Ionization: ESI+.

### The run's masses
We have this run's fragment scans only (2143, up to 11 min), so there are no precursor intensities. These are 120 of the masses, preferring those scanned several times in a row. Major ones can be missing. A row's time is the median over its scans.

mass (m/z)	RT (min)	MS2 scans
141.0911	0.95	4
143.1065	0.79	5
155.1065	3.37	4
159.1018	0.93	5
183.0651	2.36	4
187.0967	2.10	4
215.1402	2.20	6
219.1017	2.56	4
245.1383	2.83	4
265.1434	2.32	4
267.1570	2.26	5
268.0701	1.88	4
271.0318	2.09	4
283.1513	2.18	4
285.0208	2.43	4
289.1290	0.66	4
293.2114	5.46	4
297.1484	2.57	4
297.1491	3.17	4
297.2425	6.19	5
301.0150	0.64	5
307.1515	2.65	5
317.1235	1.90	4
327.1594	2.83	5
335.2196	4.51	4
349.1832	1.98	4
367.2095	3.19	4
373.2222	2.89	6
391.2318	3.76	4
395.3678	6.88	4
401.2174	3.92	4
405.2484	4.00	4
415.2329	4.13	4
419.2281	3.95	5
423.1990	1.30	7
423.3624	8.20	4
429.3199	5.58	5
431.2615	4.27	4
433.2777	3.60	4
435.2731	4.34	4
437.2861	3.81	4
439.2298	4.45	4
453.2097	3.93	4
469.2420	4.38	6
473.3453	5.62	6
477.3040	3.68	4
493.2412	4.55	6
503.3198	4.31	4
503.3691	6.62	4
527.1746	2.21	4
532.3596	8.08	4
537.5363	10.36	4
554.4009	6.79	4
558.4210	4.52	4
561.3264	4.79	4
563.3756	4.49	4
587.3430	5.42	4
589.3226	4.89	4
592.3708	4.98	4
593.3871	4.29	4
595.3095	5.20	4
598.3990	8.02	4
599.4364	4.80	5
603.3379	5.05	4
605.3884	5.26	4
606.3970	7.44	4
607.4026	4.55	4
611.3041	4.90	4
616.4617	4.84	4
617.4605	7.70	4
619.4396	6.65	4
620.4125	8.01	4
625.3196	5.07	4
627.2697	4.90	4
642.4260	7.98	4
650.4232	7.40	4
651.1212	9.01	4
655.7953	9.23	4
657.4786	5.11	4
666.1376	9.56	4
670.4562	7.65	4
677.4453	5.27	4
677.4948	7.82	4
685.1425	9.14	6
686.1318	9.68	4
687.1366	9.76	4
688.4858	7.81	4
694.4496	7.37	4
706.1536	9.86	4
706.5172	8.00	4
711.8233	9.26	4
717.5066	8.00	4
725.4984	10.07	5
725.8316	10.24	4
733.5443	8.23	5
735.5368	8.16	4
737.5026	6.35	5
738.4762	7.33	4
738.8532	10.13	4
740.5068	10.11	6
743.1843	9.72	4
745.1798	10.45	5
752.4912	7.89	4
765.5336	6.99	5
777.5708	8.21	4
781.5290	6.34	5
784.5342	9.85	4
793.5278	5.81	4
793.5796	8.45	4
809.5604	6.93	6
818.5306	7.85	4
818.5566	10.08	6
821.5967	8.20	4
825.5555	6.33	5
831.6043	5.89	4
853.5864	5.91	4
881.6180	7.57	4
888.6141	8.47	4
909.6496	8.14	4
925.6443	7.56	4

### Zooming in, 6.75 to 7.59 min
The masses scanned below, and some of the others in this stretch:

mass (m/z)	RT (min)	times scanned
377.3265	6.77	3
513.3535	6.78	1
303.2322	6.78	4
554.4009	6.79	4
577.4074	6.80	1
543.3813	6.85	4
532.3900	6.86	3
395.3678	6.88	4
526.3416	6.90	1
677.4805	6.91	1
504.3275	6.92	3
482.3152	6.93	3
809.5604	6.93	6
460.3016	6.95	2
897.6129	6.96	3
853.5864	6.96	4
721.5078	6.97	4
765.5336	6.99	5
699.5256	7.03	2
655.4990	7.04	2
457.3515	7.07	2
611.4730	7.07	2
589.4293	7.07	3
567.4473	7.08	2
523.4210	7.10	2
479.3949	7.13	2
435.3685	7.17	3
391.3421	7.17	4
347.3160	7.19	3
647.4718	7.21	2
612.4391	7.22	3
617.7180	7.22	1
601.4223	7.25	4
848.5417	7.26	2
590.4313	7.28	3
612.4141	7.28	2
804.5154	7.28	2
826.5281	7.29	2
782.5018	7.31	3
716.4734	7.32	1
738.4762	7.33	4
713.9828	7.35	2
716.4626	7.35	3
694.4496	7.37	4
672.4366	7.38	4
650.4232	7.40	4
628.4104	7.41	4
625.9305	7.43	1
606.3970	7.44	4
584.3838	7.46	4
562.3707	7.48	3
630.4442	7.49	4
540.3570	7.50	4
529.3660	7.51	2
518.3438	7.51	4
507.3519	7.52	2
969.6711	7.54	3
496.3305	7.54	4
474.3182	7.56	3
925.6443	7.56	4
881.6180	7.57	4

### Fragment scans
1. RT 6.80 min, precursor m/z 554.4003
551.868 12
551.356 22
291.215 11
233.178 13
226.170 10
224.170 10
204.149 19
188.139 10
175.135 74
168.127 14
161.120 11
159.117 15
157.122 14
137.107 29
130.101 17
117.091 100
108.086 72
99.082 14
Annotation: Low-mass fragments fit 159.117 C12H15+, 157.122 C9H17O2+, 137.107 C8H13N2+. Formula: undetermined. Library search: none.

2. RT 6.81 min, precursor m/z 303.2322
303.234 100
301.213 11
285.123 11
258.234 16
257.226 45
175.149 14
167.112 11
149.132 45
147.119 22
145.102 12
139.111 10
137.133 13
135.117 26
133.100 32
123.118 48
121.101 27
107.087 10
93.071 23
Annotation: Losses from the precursor: CH2O2 to 257.226. Low-mass fragments fit 149.132 C11H17+, 139.111 C9H15O+, 133.100 C10H13+, 121.101 C9H13+. Formula: undetermined. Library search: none.

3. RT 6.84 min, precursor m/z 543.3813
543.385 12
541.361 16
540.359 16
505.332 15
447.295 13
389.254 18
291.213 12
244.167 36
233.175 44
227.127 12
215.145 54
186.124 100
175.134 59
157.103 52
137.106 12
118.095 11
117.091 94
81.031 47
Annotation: Low-mass fragments fit 137.106 C8H13N2+, 117.091 C6H13O2+. Formula: undetermined. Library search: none.

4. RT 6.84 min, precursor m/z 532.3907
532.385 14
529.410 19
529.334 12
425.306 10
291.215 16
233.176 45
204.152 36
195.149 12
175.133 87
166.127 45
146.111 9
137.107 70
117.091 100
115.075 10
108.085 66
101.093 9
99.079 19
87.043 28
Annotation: Low-mass fragments fit 137.107 C8H13N2+, 117.091 C6H13O2+. Formula: undetermined. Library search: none.

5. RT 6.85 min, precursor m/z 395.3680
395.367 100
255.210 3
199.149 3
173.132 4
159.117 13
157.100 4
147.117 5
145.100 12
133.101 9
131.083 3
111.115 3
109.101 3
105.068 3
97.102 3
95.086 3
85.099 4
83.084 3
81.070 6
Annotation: Best ion formula, uncertain: C29H47+. Likely class: Steroids and steroid derivatives.
Possible structures (probability):
Ikshusterol, CCC(CCC(C)C1CCC2C3C(O)C=C4CC(O)CCC4(C)C3CCC12C)C(C)C as [M+H-2H2O]+, p=19%
Stigmast-4-ene-3,6-diol, CCC(CCC(C)C1CCC2C3CC(O)C4=CC(O)CCC4(C)C3CCC12C)C(C)C as [M+H-2H2O]+, p=4%
CCC(CCC(C)C1CCC2C3C=CC4=CC=CCC4(C)C3CCC12C)C(C)C as [M+H]+, p=4%
other, p=73%

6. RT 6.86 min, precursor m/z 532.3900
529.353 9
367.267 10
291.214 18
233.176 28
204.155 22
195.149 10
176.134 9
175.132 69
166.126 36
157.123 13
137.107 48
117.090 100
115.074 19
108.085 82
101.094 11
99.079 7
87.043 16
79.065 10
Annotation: Low-mass fragments fit 157.123 C9H17O2+, 137.107 C8H13N2+. Formula: undetermined. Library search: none.

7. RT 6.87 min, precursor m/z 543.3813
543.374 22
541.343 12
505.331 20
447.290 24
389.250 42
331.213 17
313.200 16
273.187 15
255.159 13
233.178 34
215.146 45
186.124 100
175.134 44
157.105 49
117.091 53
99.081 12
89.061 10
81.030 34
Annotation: Low-mass fragments fit 117.091 C6H13O2+, 99.081 C6H11O+. Formula: undetermined. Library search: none.

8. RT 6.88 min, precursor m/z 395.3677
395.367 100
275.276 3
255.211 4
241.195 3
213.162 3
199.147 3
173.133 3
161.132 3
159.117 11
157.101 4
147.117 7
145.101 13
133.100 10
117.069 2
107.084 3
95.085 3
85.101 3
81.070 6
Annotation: Assigned product ions: 255.211 C19H27+, 159.117 C12H15+, 147.117 C11H15+, 145.101 C11H13+, 133.100 C10H13+, 81.070 C6H9+. Best ion formula, uncertain: C29H47+.
Possible structures (probability):
Ikshusterol, CCC(CCC(C)C1CCC2C3C(O)C=C4CC(O)CCC4(C)C3CCC12C)C(C)C as [M+H-2H2O]+, p=19%
Stigmast-4-ene-3,6-diol, CCC(CCC(C)C1CCC2C3CC(O)C4=CC(O)CCC4(C)C3CCC12C)C(C)C as [M+H-2H2O]+, p=4%
CCC(CCC(C)C1CCC2C3C=CC4=CC=CCC4(C)C3CCC12C)C(C)C as [M+H]+, p=4%
other, p=73%

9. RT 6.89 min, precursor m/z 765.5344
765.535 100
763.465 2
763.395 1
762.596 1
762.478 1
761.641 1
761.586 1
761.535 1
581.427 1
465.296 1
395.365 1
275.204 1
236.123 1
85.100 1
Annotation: Best ion formula, uncertain: C38H78NaO13+. This ion alone may not settle the call.

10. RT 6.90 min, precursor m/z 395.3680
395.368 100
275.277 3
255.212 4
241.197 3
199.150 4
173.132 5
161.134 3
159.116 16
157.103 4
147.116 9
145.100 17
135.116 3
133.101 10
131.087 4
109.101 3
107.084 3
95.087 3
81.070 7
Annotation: Peaks explained: 159.116 C12H15+, 145.100 C11H13+, 133.101 C10H13+. Best ion formula, uncertain: C29H47+. Likely class: Steroids and steroid derivatives.
Possible structures (probability):
Ikshusterol, CCC(CCC(C)C1CCC2C3C(O)C=C4CC(O)CCC4(C)C3CCC12C)C(C)C as [M+H-2H2O]+, p=19%
Stigmast-4-ene-3,6-diol, CCC(CCC(C)C1CCC2C3CC(O)C4=CC(O)CCC4(C)C3CCC12C)C(C)C as [M+H-2H2O]+, p=4%
CCC(CCC(C)C1CCC2C3C=CC4=CC=CCC4(C)C3CCC12C)C(C)C as [M+H]+, p=4%
other, p=73%

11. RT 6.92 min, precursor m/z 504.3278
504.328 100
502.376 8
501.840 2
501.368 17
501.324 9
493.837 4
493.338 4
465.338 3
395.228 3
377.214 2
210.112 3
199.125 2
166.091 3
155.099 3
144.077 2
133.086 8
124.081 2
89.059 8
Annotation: Low-mass fragments fit 133.086 C6H13O3+. Commonly read as 133.086 (polyethylene glycol unit), though other structures fit. Formula: undetermined. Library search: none.

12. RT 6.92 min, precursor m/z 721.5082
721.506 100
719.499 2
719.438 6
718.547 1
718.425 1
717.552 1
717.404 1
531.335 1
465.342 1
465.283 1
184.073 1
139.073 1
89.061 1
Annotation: Best ion formula, uncertain: C36H74NaO12+. This ion alone may not settle the call.

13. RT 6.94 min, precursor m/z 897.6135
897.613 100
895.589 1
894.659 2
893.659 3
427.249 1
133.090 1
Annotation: Best ion formula, uncertain: C44H90NaO16+. This ion alone may not settle the call.

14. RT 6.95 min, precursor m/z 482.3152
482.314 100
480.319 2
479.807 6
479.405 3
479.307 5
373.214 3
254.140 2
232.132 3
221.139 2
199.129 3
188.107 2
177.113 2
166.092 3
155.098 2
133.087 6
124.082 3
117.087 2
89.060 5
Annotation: Formula: undetermined. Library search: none.

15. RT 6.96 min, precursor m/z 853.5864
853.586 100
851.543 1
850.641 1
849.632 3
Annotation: Best ion formula, uncertain: C42H86NaO15+. This ion alone may not settle the call.

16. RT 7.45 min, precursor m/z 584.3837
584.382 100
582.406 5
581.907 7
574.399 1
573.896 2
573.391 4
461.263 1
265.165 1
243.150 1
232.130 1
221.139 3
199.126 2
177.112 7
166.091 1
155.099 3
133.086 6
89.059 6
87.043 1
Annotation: Low-mass fragments fit 133.086 C6H13O3+, 89.059 C4H9O2+, 87.043 C4H7O2+. Commonly read as 133.086 (polyethylene glycol unit), 89.059 (polyethylene glycol unit), though other structures fit. Formula: undetermined. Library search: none.

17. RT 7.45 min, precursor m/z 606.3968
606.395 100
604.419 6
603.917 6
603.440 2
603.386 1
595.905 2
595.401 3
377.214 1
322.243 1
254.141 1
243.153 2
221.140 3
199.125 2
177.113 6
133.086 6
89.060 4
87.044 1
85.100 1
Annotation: Low-mass fragments fit 133.086 C6H13O3+, 89.060 C4H9O2+, 87.044 C4H7O2+. Commonly read as 133.086 (polyethylene glycol unit), 89.060 (polyethylene glycol unit), though other structures fit. Formula: undetermined. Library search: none.

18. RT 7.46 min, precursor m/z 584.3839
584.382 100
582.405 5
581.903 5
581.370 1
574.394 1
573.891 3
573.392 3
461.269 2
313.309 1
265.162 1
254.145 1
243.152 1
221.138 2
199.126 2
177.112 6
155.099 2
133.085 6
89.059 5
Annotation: Low-mass fragments fit 89.059 C4H9O2+. Commonly read as 89.059 (polyethylene glycol unit), though other structures fit. Formula: undetermined. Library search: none.

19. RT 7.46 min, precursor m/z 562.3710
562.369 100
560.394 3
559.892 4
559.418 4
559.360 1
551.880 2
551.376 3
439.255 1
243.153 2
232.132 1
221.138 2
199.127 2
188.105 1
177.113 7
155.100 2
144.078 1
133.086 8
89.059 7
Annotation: Low-mass fragments fit 133.086 C6H13O3+. Commonly read as 133.086 (polyethylene glycol unit), though other structures fit. Formula: undetermined. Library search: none.

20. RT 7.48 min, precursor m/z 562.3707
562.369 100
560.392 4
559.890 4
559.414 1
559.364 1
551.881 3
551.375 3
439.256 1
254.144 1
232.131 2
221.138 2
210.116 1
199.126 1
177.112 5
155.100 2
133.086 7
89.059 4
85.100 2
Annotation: Low-mass fragments fit 133.086 C6H13O3+, 89.059 C4H9O2+. Commonly read as 133.086 (polyethylene glycol unit), 89.059 (polyethylene glycol unit), though other structures fit. Formula: undetermined. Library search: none.

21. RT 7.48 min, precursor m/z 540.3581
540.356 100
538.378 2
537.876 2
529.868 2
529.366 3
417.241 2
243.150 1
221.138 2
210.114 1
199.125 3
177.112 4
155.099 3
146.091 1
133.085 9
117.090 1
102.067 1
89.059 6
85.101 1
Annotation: Best ion formula, uncertain: C28H52NaO8+. The selected precursor is its M+1 isotope peak.

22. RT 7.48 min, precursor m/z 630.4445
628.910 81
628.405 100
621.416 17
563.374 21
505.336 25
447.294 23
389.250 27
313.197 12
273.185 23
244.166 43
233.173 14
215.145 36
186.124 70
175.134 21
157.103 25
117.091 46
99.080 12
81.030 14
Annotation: Low-mass fragments fit 117.091 C6H13O2+. Formula: undetermined. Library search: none.

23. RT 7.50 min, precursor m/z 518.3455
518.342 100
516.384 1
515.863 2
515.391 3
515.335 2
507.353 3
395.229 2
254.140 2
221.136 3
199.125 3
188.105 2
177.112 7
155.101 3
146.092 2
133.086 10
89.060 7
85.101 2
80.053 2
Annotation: Low-mass fragments fit 133.086 C6H13O3+, 89.060 C4H9O2+, 85.101 C6H13+. Commonly read as 133.086 (polyethylene glycol unit), 89.060 (polyethylene glycol unit), though other structures fit. Formula: undetermined. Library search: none.

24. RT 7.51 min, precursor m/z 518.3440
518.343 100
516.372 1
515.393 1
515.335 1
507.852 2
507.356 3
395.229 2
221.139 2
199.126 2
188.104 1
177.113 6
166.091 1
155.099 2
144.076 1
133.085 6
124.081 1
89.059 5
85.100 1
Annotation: Low-mass fragments fit 144.076 C5H10N3O2+, 89.059 C4H9O2+. Commonly read as 89.059 (polyethylene glycol unit), though other structures fit. Formula: undetermined. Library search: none.

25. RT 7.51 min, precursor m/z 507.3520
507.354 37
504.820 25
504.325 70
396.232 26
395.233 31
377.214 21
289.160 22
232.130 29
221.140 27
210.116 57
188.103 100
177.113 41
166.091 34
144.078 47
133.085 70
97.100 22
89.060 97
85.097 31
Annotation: Low-mass fragments fit 97.100 C7H13+, 89.060 C4H9O2+. Commonly read as 89.060 (polyethylene glycol unit), though other structures fit. Formula: undetermined. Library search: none.

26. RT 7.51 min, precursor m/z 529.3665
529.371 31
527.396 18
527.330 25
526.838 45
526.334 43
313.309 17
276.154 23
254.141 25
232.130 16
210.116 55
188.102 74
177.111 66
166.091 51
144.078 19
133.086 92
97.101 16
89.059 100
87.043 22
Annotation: Low-mass fragments fit 133.086 C6H13O3+, 97.101 C7H13+, 89.059 C4H9O2+. Commonly read as 133.086 (polyethylene glycol unit), 89.059 (polyethylene glycol unit), though other structures fit. Formula: undetermined. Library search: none.

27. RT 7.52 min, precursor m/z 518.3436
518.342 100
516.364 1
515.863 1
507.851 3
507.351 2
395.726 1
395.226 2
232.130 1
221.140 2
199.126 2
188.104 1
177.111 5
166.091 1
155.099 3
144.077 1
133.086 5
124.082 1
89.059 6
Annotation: Low-mass fragments fit 133.086 C6H13O3+, 89.059 C4H9O2+. Commonly read as 133.086 (polyethylene glycol unit), 89.059 (polyethylene glycol unit), though other structures fit. Formula: undetermined. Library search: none.

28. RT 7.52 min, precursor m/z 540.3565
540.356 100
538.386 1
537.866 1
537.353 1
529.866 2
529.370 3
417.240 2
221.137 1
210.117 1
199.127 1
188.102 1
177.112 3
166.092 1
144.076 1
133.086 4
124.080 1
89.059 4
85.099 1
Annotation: Low-mass fragments fit 144.076 C5H10N3O2+, 133.086 C6H13O3+, 89.059 C4H9O2+. Commonly read as 133.086 (polyethylene glycol unit), 89.059 (polyethylene glycol unit), though other structures fit. Formula: undetermined. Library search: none.

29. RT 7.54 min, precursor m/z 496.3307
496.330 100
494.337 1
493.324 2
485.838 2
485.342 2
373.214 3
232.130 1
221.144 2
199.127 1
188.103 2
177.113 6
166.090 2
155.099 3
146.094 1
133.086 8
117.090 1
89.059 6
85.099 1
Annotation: Low-mass fragments fit 133.086 C6H13O3+, 89.059 C4H9O2+. Commonly read as 133.086 (polyethylene glycol unit), 89.059 (polyethylene glycol unit), though other structures fit. Formula: undetermined. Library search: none.

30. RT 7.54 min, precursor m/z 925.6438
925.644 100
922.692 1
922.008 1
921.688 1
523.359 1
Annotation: Best ion formula, uncertain: C46H94NaO16+. This ion alone may not settle the call.

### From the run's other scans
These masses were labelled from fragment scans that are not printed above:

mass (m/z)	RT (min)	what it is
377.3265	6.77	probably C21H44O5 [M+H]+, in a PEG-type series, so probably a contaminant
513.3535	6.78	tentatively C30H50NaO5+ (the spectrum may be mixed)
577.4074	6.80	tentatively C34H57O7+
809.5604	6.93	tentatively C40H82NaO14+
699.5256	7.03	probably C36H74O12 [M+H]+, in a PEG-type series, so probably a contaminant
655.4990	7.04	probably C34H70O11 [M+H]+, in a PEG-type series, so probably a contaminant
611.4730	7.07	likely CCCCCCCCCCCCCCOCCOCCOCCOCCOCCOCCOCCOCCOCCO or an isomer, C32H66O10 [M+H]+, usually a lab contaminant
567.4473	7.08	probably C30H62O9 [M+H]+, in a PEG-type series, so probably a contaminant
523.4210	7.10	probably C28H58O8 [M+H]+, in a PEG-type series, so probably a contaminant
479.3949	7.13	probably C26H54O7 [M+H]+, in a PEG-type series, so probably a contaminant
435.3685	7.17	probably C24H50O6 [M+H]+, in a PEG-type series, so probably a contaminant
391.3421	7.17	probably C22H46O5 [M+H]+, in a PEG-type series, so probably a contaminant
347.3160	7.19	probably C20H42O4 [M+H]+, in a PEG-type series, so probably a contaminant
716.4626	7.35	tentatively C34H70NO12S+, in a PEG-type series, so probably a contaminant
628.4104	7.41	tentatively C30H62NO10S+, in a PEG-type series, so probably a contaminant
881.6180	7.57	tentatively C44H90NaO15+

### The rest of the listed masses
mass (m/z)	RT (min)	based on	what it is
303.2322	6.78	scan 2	unknown
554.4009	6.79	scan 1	unknown
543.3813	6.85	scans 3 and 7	unknown
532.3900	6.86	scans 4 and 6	unknown
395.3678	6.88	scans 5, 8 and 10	tentatively C29H47+
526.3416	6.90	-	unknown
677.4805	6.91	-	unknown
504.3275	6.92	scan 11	unknown
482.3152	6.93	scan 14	unknown
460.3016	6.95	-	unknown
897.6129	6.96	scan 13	tentatively C44H90NaO16+
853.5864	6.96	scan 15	tentatively C42H86NaO15+
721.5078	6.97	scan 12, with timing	probably [M+Na]+ of the molecule that gives 699.5256 (C36H74O12), in a PEG-type series, so probably a contaminant
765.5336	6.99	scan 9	tentatively C38H78NaO13+
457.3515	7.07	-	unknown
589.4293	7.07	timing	probably [M+Na]+ of the molecule that gives 567.4473 (C30H62O9), in a PEG-type series, so probably a contaminant
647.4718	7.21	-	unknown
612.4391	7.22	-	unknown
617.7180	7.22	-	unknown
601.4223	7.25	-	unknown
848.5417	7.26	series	probably a PEG-type polymer or detergent, in a series with steps of C2H4O
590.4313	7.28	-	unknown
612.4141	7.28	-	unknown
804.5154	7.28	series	probably a PEG-type polymer or detergent, in a series with steps of C2H4O
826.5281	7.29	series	probably a PEG-type polymer or detergent, in a series with steps of C2H4O
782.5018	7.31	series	probably a PEG-type polymer or detergent, in a series with steps of C2H4O
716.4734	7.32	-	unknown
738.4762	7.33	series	probably a PEG-type polymer or detergent, in a series with steps of C2H4O
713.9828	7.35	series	probably a PEG-type polymer or detergent, in a series with steps of C2H4O
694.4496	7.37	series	probably a PEG-type polymer or detergent, in a series with steps of C2H4O
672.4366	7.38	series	probably a PEG-type polymer or detergent, in a series with steps of C2H4O
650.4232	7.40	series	probably a PEG-type polymer or detergent, in a series with steps of C2H4O
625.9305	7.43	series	probably a PEG-type polymer or detergent, in a series with steps of C2H4O
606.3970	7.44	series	probably a PEG-type polymer or detergent, in a series with steps of C2H4O
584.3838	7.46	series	probably a PEG-type polymer or detergent, in a series with steps of C2H4O
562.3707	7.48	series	probably a PEG-type polymer or detergent, in a series with steps of C2H4O
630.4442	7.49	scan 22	unknown
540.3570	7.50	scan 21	perhaps an isotope peak of C28H52NaO8+, in a PEG-type series, so probably a contaminant
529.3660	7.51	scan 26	unknown
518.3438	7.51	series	probably a PEG-type polymer or detergent, in a series with steps of C2H4O
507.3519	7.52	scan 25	unknown
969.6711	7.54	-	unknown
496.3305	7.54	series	probably a PEG-type polymer or detergent, in a series with steps of C2H4O
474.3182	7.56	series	probably a PEG-type polymer or detergent, in a series with steps of C2H4O
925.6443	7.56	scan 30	tentatively C46H94NaO16+

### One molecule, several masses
- At 7.03 min, 2 masses probably come from one molecule, C36H74O12, in a PEG-type series, so probably a contaminant: 699.5256 [M+H]+ and 721.5078 [M+Na]+.
- At 7.08 min, 2 masses probably come from one molecule, C30H62O9, in a PEG-type series, so probably a contaminant: 567.4473 [M+H]+ and 589.4293 [M+Na]+.